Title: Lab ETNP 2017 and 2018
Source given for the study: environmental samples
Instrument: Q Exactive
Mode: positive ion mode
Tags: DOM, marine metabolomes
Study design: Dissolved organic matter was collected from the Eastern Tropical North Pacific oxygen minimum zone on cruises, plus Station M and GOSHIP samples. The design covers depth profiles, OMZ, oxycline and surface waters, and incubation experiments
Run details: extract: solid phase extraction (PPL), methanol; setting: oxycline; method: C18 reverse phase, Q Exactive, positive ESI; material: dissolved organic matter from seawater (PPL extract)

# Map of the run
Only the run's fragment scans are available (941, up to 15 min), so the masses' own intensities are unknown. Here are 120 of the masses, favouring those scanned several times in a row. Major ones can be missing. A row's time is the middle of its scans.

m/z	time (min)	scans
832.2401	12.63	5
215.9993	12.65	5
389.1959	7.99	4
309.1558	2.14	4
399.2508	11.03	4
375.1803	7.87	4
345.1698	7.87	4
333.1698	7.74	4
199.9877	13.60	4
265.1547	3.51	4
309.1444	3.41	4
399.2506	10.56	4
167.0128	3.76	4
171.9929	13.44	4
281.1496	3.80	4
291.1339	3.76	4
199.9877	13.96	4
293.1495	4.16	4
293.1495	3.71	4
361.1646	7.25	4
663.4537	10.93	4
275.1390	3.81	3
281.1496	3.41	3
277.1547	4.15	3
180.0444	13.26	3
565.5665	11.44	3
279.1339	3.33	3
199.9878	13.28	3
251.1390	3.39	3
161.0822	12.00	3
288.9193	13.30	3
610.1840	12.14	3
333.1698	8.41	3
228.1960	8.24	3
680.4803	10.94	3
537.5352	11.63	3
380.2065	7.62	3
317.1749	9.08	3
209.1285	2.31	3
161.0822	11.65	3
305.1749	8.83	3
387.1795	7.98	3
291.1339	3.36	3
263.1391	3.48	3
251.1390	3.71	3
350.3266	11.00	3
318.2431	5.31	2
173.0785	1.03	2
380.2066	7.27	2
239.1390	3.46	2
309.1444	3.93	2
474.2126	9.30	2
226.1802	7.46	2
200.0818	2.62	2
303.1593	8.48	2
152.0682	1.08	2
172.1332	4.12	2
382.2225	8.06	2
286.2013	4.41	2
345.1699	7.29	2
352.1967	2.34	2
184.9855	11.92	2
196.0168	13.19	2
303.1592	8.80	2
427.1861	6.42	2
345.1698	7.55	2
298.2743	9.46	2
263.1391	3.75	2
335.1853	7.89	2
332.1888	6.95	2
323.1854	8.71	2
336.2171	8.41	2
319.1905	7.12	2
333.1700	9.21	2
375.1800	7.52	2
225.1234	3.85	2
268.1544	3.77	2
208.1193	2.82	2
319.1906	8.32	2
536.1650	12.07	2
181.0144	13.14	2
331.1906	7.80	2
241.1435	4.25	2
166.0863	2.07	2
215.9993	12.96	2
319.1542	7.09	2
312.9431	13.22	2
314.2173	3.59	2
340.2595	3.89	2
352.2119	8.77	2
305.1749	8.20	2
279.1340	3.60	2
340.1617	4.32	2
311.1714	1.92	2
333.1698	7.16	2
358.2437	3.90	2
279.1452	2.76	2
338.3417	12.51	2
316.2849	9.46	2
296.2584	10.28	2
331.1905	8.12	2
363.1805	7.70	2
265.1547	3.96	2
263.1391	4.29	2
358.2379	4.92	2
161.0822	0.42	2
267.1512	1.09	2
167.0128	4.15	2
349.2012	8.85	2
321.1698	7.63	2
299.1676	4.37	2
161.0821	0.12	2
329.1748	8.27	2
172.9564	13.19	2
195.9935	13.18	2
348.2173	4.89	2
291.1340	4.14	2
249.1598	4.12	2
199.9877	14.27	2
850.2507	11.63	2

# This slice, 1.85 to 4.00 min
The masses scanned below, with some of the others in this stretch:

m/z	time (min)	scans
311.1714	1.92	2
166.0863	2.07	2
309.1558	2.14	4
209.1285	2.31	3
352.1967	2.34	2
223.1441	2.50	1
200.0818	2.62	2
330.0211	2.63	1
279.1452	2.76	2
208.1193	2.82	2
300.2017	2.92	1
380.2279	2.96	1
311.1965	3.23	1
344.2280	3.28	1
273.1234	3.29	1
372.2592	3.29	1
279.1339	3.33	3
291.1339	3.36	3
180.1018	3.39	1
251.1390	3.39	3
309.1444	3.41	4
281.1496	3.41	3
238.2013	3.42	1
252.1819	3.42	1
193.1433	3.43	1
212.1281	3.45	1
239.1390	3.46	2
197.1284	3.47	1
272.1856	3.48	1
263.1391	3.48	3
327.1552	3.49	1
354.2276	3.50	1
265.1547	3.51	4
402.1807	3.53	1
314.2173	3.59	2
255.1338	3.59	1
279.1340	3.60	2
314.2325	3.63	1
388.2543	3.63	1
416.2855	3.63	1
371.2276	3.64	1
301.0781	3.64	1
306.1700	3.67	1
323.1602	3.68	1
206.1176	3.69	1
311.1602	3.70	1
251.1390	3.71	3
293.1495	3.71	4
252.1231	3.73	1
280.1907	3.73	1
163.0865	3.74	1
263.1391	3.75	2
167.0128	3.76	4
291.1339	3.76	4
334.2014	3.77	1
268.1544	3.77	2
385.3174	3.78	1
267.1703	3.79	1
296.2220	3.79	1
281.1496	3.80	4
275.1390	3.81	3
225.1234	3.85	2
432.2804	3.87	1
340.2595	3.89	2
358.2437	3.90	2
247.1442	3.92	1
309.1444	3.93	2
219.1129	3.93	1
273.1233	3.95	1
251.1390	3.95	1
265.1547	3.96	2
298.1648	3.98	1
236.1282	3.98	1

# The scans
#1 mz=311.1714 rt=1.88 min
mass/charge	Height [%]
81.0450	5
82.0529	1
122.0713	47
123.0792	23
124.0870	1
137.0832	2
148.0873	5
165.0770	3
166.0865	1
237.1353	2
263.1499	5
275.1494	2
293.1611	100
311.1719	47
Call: Best formula C14H22N4O4 as [M+H]+; not identified further.
Peak assignments: m/z 81.0450 C4H5N2+; m/z 122.0713 C6H8N3+ (loss of C8H15NO4); m/z 123.0792 C6H9N3+•; m/z 148.0873 C8H10N3+ (loss of C6H13NO4); m/z 263.1499 C13H19N4O2+ (loss of CH4O2); m/z 293.1611 C14H21N4O3+ (loss of H2O); m/z 311.1719 C14H23N4O4+ precursor

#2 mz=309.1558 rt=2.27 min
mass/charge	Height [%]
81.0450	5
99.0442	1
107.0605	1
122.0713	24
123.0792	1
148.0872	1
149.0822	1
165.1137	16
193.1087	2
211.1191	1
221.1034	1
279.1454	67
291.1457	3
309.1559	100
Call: Ion formula probably C14H21N4O4+. (p = 0.85).
Peak assignments: m/z 81.0450 C4H5N2+; m/z 122.0713 C6H8N3+ (loss of C8H13NO4); m/z 165.1137 C8H13N4+ (loss of C6H8O4); m/z 279.1454 C13H19N4O3+ (loss of CH2O); m/z 291.1457 C14H19N4O3+ (loss of H2O); m/z 309.1559 C14H21N4O4+ precursor

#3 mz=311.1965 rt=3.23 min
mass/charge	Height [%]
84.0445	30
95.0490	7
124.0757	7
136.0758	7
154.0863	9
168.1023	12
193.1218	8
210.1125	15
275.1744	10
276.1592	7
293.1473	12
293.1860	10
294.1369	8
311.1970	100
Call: Ion formula probably C16H27N2O4+. (p = 0.79).
Peak assignments: m/z 84.0445 C4H6NO+; m/z 95.0490 C6H7O+; m/z 124.0757 C7H10NO+ (loss of C9H17NO3); m/z 136.0758 C8H10NO+ (loss of C8H17NO3); m/z 154.0863 C8H12NO2+ (loss of C8H15NO2); m/z 168.1023 C9H14NO2+ (loss of C7H13NO2); m/z 193.1218 C12H17O2+ (loss of C4H10N2O2); m/z 210.1125 C11H16NO3+ (loss of C5H11NO); m/z 276.1592 C16H22NO3+ (loss of H2O + NH3); m/z 293.1860 C16H25N2O3+ (loss of H2O); m/z 311.1970 C16H27N2O4+ precursor

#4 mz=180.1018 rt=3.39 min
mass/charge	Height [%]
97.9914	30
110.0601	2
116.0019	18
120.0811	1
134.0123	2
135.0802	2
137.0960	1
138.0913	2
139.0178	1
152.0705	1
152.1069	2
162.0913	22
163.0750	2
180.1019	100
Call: Ion formula probably C10H14NO2+.

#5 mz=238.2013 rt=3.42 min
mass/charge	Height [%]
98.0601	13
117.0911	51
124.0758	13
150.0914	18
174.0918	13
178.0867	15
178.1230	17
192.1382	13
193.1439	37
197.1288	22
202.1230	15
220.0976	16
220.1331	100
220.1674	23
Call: Ion formula probably C11H28NO4+. A better scan would help confirm this.

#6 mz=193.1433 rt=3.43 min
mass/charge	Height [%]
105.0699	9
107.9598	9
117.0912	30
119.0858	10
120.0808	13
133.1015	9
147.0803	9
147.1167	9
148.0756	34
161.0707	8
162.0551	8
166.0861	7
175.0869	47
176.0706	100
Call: Small ions: 120.0808 C8H10N+, 117.0912 C6H13O2+.

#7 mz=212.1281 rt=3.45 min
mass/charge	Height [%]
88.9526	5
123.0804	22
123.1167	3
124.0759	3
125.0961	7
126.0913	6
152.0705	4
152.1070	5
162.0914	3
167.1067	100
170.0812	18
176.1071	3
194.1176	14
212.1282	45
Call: The ion is C11H18NO3+. (p = 0.99).
Peak assignments: m/z 123.0804 C8H11O+ (loss of C3H7NO2); m/z 125.0961 C8H13O+ (loss of C3H5NO2); m/z 126.0913 C7H12NO+ (loss of C4H6O2); m/z 152.1070 C9H14NO+ (loss of C2H4O2); m/z 167.1067 C10H15O2+ (loss of CH3NO); m/z 170.0812 C8H12NO3+ (loss of C3H6); m/z 194.1176 C11H16NO2+ (loss of H2O); m/z 212.1282 C11H18NO3+ precursor

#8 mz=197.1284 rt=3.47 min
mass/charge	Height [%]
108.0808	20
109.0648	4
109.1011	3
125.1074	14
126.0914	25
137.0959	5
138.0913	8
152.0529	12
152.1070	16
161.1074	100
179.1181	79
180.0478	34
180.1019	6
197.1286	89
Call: C10H17N2O2+; most likely C10H16N2O2 as [M+H]+. No structure assigned. (p = 0.72).
Peak assignments: m/z 108.0808 C7H10N+ (loss of C3H7NO2); m/z 109.0648 C7H9O+ (loss of C3H8N2O); m/z 125.1074 C7H13N2+ (loss of C3H4O2); m/z 126.0914 C7H12NO+ (loss of C3H5NO); m/z 137.0959 C9H13O+ (loss of CH4N2O); m/z 138.0913 C8H12NO+ (loss of C2H5NO); m/z 152.1070 C9H14NO+ (loss of CH3NO); m/z 161.1074 C10H13N2+ (loss of 2 H2O); m/z 179.1181 C10H15N2O+ (loss of H2O); m/z 180.1019 C10H14NO2+ (loss of NH3); m/z 197.1286 C10H17N2O2+ precursor

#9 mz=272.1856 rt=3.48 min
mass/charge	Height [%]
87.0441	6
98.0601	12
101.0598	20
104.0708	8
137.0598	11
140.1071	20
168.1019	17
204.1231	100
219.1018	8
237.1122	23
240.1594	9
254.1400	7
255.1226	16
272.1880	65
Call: Mass differences fit C5H8 to 204.1231. Small ions: 168.1019 C9H14NO2+, 140.1071 C8H14NO+, 104.0708 C4H10NO2+, 101.0598 C5H9O2+, 98.0601 C5H8NO+, 87.0441 C4H7O2+. Formula candidates: C14H26NO4+ 0.45.

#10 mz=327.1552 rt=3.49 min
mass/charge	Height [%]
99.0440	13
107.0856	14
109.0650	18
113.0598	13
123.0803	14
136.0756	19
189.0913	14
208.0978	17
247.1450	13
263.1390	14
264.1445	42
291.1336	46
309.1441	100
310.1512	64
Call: Mass differences fit H2O to 309.1441, 2 H2O to 291.1336, CH2O2 + H2O to 263.1390. Small ions: 136.0756 C8H10NO+, 123.0803 C8H11O+, 113.0598 C6H9O2+, 109.0650 C7H9O+, 107.0856 C8H11+, 99.0440 C5H7O2+. Often a marker: 136.0756 (tyrosine immonium); isomers are possible.

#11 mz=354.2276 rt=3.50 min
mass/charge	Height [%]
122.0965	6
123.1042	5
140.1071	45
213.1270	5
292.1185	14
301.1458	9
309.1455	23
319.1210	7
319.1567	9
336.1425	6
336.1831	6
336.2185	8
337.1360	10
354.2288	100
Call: Ion formula probably C19H32NO5+.

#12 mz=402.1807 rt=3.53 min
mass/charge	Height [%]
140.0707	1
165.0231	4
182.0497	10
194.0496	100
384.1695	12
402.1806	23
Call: Mass differences fit H2O to 384.1695.

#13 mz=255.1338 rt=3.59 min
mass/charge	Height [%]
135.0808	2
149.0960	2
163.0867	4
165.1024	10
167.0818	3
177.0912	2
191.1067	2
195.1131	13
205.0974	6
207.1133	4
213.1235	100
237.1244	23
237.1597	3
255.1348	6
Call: C12H19N2O4+; most likely C12H18N2O4 as [M+H]+. No structure assigned. (p = 0.88).
Peak assignments: m/z 163.0867 C9H11N2O+ (loss of C3H8O3); m/z 165.1024 C9H13N2O+ (loss of C3H6O3); m/z 195.1131 C10H15N2O2+ (loss of C2H4O2); m/z 205.0974 C11H13N2O2+; m/z 213.1235 C10H17N2O3+ (loss of C2H2O); m/z 237.1244 C12H17N2O3+ (loss of H2O); m/z 255.1348 C12H19N2O4+ precursor

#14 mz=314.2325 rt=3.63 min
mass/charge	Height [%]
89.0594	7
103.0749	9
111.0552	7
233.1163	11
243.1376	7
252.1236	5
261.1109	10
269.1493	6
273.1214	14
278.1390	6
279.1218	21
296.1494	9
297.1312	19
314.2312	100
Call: Small ions: 111.0552 C5H7N2O+, 103.0749 C5H11O2+, 89.0594 C4H9O2+. Often a marker: 89.0594 (polyethylene glycol unit); isomers are possible.

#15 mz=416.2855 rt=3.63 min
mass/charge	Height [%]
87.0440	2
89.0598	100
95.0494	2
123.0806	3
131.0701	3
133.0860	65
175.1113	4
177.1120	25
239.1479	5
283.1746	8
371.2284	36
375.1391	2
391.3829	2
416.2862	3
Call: C18H42NO9+; most likely C18H38O9 as [M+NH4]+. No structure assigned. (p = 0.83). Likely class: Organooxygen compounds.
Chance of each structure for C18H38O9 [M+NH4]+: 3,6,9,12,15,18,21,24-octaoxahexacosan-1-ol, CCOCCOCCOCCOCCOCCOCCOCCOCCO (0.41); not listed (0.59)
Peak assignments: m/z 89.0598 C4H9O2+; m/z 133.0860 C6H13O3+; m/z 177.1120 C8H17O4+; m/z 283.1746 C12H27O7+ (loss of C6H15NO2); m/z 371.2284 C16H35O9+ (loss of C2H7N); m/z 416.2862 C18H42NO9+ precursor

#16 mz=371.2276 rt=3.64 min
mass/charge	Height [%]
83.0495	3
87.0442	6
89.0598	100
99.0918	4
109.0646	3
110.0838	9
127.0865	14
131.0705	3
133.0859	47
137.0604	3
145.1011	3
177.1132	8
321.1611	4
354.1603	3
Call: Likely Octaethylene glycol, OCCOCCOCCOCCOCCOCCOCCOCCO (C16H34O9, [M+H]+). (p = 0.87). Likely class: Organooxygen compounds.
Chance of each structure for C16H34O9 [M+H]+: Octaethylene glycol, OCCOCCOCCOCCOCCOCCOCCOCCO (0.87); not listed (0.13)
Peak assignments: m/z 87.0442 C4H7O2+; m/z 89.0598 C4H9O2+; m/z 133.0859 C6H13O3+; m/z 177.1132 C8H17O4+ (loss of C8H18O5)

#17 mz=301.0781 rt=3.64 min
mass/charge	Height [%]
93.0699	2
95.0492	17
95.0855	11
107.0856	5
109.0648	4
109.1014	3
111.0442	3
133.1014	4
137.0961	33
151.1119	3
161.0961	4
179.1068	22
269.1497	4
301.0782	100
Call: Small ions: 137.0961 C9H13O+, 111.0442 C6H7O2+, 109.0648 C7H9O+, 107.0856 C8H11+, 95.0855 C7H11+, 95.0492 C6H7O+, 93.0699 C7H9+.

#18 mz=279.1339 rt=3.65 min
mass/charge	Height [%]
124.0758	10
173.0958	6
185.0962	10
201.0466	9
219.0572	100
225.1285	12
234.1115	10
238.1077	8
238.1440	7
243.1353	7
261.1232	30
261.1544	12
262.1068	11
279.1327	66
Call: The ion is C14H19N2O4+. A better scan would help confirm this.

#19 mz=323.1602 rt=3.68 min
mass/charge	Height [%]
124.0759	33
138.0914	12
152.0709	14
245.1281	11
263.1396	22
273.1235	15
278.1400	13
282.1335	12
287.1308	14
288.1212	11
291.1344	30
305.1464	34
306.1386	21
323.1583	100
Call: Mass differences fit CH4O to 291.1344, CH3NO to 278.1400, C2H4O2 to 263.1396. Small ions: 152.0709 C8H10NO2+, 138.0914 C8H12NO+, 124.0759 C7H10NO+.

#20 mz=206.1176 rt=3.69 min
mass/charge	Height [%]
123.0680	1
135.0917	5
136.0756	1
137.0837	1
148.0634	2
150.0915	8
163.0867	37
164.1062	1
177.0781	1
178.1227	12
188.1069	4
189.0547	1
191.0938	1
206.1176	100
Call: Ion formula probably C12H16NO2+. A better scan would help confirm this.

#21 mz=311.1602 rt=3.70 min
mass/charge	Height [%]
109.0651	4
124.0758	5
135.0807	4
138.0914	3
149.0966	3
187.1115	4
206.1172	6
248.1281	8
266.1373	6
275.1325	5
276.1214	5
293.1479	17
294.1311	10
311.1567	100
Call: Small ions: 149.0966 C10H13O+, 138.0914 C8H12NO+, 135.0807 C9H11O+, 124.0758 C7H10NO+, 109.0651 C7H9O+.

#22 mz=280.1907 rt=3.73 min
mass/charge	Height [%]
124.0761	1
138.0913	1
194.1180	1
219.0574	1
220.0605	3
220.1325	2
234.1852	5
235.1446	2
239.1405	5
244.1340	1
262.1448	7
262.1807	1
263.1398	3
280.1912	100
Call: C16H26NO3+; most likely C16H25NO3 as [M+H]+. No structure assigned.

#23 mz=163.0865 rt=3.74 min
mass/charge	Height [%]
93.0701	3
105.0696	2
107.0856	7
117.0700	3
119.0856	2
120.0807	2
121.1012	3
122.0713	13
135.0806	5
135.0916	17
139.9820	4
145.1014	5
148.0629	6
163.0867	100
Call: C9H11N2O+; most likely C9H10N2O as [M+H]+. No structure assigned. (p = 0.86).
Peak assignments: m/z 93.0701 C7H9+ (loss of C2H2N2O); m/z 105.0696 C8H9+ (loss of CH2N2O); m/z 107.0856 C8H11+ (loss of CN2O); m/z 120.0807 C8H10N+ (loss of HNCO); m/z 135.0916 C8H11N2+ (loss of CO); m/z 148.0629 C8H8N2O+•; m/z 163.0867 C9H11N2O+ precursor

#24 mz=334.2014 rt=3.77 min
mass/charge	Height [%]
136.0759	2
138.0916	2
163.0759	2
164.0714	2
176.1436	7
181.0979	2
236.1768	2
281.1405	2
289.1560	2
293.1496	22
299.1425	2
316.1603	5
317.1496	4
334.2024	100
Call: Ion formula probably C19H28NO4+.

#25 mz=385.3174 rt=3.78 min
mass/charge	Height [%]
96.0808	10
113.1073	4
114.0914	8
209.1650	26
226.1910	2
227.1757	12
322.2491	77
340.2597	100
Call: Mass differences fit C2H7N to 340.2597. Formula candidates: C20H41N4O3+ 0.82. Top candidate: [M+H]+ of C20H40N4O3. Under C20H41N4O3+: peaks explained: 340.2597 C18H34N3O3+, 322.2491 C18H32N3O2+, 227.1757 C12H23N2O2+, 209.1650 C12H21N2O+, 114.0914 C6H12NO+, 96.0808 C6H10N+.

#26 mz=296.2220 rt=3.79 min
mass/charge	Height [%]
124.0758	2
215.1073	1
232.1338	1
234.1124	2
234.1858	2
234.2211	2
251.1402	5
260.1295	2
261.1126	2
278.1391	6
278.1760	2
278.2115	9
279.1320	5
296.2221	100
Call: Ion formula probably C17H30NO3+.

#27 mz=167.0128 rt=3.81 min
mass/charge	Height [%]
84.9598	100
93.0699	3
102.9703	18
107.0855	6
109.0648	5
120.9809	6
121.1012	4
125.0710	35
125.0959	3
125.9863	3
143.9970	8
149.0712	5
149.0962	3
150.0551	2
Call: Likely inorganic or metal-containing ion. (p = 0.80)

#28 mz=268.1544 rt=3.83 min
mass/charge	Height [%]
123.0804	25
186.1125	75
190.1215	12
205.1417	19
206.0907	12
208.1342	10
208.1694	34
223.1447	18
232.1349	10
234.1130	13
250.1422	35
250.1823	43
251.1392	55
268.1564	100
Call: Ion formula probably C14H22NO4+. (p = 0.65).
Peak assignments: m/z 123.0804 C8H11O+ (loss of C6H11NO3); m/z 186.1125 C9H16NO3+ (loss of C5H6O); m/z 208.1342 C12H18NO2+ (loss of C2H4O2); m/z 234.1130 C13H16NO3+; m/z 268.1564 C14H22NO4+ precursor

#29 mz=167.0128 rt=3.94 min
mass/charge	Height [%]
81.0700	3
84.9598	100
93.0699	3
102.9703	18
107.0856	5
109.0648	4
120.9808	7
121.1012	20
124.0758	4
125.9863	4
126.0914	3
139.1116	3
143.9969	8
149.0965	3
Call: Likely inorganic or metal-containing ion. A better scan would help confirm this. (p = 0.78)

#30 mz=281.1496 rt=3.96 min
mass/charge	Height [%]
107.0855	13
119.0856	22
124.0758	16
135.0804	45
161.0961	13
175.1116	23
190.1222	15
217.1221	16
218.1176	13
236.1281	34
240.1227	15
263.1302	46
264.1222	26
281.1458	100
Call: Mass differences fit NH3 to 264.1222, CH3NO to 236.1281. Small ions: 135.0804 C9H11O+, 124.0758 C7H10NO+, 119.0856 C9H11+, 107.0855 C8H11+.

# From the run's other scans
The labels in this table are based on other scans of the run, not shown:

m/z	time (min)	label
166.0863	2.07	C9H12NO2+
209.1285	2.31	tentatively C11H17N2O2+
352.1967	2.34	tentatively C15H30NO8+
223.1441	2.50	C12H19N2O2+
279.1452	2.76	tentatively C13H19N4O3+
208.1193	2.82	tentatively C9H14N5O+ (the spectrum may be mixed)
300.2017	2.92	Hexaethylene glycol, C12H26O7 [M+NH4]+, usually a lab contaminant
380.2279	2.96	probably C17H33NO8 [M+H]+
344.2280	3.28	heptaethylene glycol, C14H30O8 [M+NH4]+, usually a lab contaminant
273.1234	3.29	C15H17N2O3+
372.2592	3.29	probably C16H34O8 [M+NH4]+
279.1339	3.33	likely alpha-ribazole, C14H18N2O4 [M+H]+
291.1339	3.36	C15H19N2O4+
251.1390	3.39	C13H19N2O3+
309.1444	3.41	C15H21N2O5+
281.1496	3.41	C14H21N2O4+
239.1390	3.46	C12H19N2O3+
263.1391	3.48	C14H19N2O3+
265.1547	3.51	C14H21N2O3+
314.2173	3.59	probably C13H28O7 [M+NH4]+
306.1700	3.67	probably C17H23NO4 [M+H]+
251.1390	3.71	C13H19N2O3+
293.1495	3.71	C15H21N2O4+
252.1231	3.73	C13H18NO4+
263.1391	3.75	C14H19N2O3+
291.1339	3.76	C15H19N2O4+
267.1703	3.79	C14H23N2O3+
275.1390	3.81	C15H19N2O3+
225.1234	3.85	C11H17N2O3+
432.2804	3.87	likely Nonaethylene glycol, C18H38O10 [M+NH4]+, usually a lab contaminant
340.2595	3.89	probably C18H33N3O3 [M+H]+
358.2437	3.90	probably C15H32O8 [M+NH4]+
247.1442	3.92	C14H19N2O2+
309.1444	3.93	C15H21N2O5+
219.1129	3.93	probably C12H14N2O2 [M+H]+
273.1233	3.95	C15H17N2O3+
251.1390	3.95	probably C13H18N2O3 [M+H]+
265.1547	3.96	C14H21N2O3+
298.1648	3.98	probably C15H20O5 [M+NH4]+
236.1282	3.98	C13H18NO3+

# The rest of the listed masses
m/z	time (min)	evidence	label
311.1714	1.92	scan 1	probably C14H22N4O4 [M+H]+
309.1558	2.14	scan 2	tentatively C14H21N4O4+
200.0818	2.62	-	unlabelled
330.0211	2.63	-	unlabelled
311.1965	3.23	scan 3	tentatively C16H27N2O4+
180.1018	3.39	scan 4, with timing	probably [M+H-NH3]+ of the molecule that gives 197.1284 (C10H16N2O2)
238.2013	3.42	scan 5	tentatively C11H28NO4+
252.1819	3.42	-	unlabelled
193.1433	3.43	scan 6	unlabelled
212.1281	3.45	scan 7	C11H18NO3+
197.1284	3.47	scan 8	probably C10H16N2O2 [M+H]+
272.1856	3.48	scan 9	unlabelled
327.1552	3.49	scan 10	unlabelled
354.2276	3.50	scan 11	tentatively C19H32NO5+
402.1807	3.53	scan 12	unlabelled
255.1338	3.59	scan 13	probably C12H18N2O4 [M+H]+
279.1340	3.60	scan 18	probably C14H19N2O4+
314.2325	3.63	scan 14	unlabelled
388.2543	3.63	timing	probably [M+NH4]+ of the molecule that gives 371.2276 (likely Octaethylene glycol), usually a lab contaminant
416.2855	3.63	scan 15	probably C18H38O9 [M+NH4]+
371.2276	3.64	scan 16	likely Octaethylene glycol, C16H34O9 [M+H]+, usually a lab contaminant
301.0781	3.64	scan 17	unlabelled
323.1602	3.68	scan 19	unlabelled
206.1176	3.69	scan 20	tentatively C12H16NO2+
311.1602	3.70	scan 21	unlabelled
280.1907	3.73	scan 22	probably C16H25NO3 [M+H]+
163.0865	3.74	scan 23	probably C9H10N2O [M+H]+
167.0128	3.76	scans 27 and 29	probably an inorganic or metal-containing ion
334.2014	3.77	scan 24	tentatively C19H28NO4+
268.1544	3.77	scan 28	tentatively C14H22NO4+
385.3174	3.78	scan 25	unlabelled
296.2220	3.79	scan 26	tentatively C17H30NO3+
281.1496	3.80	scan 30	unlabelled

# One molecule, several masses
- At 3.47 min, 2 masses probably come from one molecule, C10H16N2O2: 197.1284 [M+H]+ and 180.1018 [M+H-NH3]+.
- At 3.64 min, 2 masses probably come from one molecule, likely Octaethylene glycol (C16H34O9), usually a lab contaminant: 371.2276 [M+H]+ and 388.2543 [M+NH4]+.